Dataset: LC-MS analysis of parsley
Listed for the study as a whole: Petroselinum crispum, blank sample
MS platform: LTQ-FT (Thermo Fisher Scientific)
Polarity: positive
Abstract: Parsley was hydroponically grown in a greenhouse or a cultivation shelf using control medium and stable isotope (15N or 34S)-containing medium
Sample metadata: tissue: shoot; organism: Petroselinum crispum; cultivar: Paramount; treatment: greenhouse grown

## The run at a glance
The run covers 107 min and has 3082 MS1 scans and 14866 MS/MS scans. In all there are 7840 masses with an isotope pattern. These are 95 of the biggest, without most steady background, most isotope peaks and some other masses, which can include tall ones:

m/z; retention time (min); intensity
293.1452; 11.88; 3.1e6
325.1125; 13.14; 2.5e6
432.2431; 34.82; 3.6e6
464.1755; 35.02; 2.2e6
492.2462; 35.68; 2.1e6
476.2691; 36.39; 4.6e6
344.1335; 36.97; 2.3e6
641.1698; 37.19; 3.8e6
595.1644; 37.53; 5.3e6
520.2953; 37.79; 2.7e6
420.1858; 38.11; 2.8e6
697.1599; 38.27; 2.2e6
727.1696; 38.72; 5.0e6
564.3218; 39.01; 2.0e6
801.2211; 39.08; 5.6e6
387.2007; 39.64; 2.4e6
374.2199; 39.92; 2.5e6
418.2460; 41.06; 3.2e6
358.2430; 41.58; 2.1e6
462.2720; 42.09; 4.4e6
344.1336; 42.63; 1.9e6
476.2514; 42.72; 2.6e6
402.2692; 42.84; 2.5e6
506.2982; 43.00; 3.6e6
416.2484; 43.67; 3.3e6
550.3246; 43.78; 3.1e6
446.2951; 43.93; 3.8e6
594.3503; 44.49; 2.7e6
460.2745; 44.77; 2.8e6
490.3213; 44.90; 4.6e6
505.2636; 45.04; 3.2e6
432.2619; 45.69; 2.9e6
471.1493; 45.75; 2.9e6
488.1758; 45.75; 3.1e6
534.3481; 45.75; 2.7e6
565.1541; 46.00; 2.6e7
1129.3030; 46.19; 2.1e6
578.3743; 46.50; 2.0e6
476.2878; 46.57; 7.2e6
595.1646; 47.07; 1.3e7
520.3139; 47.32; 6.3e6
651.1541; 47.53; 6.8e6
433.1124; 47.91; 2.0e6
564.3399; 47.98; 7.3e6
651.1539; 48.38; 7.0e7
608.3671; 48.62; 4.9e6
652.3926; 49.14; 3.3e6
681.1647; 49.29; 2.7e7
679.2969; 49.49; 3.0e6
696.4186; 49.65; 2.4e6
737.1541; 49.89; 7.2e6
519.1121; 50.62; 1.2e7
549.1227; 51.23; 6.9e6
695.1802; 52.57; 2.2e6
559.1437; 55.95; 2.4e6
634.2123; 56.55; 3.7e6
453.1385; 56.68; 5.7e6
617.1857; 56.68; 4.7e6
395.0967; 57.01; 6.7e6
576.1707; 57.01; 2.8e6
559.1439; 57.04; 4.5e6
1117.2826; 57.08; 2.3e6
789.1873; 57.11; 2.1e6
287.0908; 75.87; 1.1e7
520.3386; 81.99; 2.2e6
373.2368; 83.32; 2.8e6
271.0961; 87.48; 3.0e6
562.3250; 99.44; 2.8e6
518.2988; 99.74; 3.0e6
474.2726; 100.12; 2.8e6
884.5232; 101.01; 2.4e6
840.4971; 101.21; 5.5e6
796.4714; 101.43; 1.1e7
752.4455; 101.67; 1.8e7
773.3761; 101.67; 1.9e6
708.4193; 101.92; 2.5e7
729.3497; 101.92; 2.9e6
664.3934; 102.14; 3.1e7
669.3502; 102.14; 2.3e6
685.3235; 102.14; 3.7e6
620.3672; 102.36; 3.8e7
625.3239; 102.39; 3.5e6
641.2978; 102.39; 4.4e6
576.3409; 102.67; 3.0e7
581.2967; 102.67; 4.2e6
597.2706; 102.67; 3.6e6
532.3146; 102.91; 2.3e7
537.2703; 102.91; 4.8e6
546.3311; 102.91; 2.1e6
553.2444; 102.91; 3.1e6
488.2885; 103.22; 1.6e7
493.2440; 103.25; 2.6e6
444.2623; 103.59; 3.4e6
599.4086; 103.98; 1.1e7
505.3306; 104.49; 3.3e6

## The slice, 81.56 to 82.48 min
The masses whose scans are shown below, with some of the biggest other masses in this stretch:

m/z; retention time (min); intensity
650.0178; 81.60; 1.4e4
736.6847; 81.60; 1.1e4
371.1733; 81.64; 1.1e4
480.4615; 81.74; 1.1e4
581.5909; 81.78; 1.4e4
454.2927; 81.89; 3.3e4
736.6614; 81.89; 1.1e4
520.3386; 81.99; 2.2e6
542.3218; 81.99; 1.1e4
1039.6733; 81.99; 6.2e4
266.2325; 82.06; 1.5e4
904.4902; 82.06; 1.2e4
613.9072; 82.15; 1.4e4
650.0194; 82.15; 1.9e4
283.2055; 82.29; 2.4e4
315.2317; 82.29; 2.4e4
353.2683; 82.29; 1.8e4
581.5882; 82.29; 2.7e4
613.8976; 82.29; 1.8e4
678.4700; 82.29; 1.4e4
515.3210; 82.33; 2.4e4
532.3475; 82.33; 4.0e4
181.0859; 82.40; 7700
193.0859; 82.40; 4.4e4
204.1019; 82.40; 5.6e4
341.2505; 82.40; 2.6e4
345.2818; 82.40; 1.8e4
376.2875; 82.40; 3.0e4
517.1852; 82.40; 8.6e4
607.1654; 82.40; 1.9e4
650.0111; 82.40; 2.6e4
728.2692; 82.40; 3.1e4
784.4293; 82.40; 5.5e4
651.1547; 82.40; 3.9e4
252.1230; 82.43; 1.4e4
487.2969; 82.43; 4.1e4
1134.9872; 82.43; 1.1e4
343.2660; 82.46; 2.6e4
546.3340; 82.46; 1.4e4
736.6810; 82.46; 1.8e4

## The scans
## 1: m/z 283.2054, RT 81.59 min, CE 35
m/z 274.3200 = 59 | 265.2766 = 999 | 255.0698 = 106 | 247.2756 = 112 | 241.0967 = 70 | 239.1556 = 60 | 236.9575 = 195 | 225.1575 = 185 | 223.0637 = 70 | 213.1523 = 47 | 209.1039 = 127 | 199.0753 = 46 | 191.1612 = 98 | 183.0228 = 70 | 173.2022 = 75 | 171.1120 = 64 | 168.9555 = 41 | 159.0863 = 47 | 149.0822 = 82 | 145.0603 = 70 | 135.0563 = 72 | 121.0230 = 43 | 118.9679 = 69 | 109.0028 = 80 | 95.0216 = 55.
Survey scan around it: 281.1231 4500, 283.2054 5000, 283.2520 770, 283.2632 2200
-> No annotation.

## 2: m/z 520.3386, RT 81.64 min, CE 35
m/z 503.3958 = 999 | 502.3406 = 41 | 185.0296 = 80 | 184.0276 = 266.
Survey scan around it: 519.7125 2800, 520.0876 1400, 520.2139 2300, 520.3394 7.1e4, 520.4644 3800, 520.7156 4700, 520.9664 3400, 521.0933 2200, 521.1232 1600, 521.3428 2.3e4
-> Ion formula probably C26H51NO7P+. This scan alone may not settle the call. Much of the strong signal is not assigned to this ion.

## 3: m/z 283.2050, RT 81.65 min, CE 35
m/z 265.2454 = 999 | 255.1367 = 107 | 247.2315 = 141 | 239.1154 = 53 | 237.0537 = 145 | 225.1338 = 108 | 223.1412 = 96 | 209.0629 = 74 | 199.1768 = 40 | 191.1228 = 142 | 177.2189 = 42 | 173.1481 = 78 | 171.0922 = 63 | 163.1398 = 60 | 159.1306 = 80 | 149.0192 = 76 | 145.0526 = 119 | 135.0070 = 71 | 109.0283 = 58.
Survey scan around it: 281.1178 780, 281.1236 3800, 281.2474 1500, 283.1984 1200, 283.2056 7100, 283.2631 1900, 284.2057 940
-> No confident match or formula.

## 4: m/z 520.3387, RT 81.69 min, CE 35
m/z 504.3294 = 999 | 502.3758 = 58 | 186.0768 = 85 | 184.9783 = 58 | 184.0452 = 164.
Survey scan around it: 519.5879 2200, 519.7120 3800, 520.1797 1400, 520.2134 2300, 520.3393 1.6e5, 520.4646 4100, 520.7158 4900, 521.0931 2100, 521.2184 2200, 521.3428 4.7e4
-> Ion formula probably C26H51NO7P+. This scan alone may not settle the call. Much of the strong signal is not assigned to this ion.

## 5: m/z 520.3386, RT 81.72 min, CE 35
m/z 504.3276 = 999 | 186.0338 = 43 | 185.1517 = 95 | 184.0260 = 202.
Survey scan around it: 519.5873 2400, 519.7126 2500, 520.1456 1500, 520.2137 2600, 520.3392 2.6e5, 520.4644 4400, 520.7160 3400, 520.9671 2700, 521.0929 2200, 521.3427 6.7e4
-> Ion formula probably C26H51NO7P+. This scan alone may not settle the call. Much of the strong signal is not assigned to this ion.

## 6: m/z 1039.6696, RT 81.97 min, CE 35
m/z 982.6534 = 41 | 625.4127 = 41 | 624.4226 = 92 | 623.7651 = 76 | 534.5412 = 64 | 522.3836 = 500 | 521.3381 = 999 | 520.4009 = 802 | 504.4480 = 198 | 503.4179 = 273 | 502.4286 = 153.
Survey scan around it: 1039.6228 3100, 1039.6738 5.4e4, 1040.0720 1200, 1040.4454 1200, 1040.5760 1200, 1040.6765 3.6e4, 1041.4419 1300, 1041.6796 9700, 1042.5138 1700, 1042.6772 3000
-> Ion formula probably C52H101N2O14P2+. Another ion of the same compound would help confirm this. Much of the strong signal is not assigned to this ion.

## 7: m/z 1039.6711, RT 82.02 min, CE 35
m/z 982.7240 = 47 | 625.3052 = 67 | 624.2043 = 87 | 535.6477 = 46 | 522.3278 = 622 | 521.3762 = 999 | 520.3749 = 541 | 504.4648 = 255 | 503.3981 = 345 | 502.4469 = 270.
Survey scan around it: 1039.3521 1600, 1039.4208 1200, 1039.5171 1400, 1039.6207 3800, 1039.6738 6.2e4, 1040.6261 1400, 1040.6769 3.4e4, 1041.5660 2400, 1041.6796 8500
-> Ion formula probably C52H101N2O14P2+. Another ion of the same compound would help confirm this. Much of the strong signal is not assigned to this ion.

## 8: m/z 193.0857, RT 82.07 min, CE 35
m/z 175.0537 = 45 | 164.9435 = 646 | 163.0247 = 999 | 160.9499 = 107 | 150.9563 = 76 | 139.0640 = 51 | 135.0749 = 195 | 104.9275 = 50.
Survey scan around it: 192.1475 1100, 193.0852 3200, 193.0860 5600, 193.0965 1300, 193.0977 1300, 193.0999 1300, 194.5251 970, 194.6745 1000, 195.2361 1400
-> Ion formula probably C11H13O3+. This scan alone may not settle the call. Much of the strong signal is not assigned to this ion. The spectrum may be mixed.

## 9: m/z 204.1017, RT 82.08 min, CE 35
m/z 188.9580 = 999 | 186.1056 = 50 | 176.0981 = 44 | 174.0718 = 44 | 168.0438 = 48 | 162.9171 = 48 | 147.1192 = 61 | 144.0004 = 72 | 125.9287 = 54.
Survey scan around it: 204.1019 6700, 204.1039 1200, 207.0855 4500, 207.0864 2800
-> Ion formula probably C12H14NO2+. This scan alone may not settle the call. Much of the strong signal is not assigned to this ion.

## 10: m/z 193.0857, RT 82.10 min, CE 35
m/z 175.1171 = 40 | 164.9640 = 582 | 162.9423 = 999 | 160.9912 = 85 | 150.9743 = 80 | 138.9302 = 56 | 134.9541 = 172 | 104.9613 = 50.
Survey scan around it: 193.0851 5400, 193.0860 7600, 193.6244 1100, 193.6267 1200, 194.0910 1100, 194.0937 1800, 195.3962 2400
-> Ion formula probably C11H13O3+. This scan alone may not settle the call. Much of the strong signal is not assigned to this ion. The spectrum may be mixed.

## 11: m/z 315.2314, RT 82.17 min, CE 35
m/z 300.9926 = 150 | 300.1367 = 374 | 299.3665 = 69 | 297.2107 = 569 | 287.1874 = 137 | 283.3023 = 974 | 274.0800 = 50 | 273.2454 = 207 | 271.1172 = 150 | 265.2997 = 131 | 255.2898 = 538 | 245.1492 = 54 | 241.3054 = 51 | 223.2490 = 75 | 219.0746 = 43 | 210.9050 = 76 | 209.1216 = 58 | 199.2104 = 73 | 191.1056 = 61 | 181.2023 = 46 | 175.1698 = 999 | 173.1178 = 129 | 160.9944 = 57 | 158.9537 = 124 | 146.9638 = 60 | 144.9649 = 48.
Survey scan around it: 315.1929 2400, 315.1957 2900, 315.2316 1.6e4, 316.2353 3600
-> Ion formula probably C21H31O2+. Much of the strong signal is not assigned to this ion.

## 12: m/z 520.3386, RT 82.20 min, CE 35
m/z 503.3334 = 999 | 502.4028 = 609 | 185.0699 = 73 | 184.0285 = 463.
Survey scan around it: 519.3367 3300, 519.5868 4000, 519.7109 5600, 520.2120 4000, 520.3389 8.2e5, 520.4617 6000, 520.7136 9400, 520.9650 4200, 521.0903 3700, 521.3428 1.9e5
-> Ion formula probably C26H51NO7P+. This scan alone may not settle the call.

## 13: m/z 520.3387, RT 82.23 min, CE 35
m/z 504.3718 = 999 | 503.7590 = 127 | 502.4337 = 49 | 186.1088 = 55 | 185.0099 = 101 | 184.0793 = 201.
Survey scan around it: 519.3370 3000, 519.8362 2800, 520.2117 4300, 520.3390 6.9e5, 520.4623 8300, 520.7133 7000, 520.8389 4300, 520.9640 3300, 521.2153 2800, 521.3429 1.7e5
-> Ion formula probably C26H51NO7P+. This scan alone may not settle the call. Much of the strong signal is not assigned to this ion.

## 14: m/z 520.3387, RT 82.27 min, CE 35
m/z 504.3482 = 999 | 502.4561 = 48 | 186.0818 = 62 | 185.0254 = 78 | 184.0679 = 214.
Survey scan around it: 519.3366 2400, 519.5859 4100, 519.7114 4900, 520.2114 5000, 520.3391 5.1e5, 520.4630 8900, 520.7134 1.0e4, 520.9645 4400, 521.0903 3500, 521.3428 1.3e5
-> Ion formula probably C26H51NO7P+. This scan alone may not settle the call.

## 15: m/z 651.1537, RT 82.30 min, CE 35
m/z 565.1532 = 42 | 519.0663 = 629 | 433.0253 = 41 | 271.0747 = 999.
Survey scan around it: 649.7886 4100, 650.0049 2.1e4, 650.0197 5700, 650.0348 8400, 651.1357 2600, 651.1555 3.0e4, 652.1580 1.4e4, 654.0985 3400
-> Formula candidates: C23H32N4O16P+, score 0.10.

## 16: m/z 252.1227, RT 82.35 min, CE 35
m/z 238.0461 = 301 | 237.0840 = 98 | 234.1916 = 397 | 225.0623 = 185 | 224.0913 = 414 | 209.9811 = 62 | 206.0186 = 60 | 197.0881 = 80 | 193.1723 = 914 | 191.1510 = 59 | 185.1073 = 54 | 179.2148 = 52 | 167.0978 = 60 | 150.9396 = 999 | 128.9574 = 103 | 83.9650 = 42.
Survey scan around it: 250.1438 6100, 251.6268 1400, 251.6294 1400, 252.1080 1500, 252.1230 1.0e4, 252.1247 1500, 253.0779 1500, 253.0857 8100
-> Ion formula probably C13H18NO4+. Much of the strong signal is not assigned to this ion.

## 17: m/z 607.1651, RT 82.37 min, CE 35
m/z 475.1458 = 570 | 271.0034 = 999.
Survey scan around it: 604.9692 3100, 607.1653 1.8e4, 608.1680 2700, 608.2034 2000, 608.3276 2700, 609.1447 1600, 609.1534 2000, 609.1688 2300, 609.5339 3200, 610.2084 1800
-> Formula candidates: C28H31O15+, score 0.77. If right, neutral C28H30O15, [M+H]+.

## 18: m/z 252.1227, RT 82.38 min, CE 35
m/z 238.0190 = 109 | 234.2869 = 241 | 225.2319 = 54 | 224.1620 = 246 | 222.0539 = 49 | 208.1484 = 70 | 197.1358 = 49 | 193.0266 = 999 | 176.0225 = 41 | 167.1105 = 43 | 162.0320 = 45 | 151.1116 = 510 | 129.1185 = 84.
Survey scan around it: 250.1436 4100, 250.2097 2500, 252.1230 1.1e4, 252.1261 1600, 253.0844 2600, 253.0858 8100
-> Ion formula probably C13H18NO4+. Much of the strong signal is not assigned to this ion.

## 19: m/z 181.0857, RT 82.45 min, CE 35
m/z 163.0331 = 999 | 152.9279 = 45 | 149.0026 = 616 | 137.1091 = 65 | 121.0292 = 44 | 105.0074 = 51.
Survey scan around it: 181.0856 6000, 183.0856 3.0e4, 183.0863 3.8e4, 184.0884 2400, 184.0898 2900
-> Ion formula probably C10H13O3+. Much of the strong signal is not assigned to this ion.

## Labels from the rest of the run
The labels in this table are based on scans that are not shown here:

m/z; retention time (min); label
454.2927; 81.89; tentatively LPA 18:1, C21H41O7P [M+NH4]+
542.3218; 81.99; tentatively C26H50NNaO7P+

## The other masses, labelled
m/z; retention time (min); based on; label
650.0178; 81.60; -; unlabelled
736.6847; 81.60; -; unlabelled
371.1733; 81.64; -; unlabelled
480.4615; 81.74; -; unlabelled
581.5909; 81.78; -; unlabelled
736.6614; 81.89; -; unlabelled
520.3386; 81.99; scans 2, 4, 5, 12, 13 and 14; tentatively C26H51NO7P+ (the spectrum may be mixed)
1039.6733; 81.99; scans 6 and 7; tentatively C52H101N2O14P2+ (the spectrum may be mixed)
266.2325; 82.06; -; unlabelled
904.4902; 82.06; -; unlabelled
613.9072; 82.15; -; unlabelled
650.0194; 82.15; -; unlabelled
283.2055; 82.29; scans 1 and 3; unlabelled
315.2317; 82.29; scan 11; tentatively C21H31O2+ (the spectrum may be mixed)
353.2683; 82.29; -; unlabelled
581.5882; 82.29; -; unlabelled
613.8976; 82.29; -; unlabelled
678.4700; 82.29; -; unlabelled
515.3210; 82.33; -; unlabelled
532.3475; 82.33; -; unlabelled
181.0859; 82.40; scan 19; tentatively C10H13O3+ (the spectrum may be mixed)
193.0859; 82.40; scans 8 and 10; tentatively C11H13O3+ (the spectrum may be mixed)
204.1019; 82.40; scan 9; tentatively C12H14NO2+ (the spectrum may be mixed)
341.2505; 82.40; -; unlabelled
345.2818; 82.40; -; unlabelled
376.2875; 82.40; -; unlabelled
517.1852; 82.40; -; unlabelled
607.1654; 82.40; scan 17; unlabelled
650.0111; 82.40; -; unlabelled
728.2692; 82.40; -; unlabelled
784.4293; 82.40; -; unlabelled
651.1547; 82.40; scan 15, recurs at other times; unlabelled (perhaps background, or a peak's tail)
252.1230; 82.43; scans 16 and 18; tentatively C13H18NO4+ (the spectrum may be mixed)
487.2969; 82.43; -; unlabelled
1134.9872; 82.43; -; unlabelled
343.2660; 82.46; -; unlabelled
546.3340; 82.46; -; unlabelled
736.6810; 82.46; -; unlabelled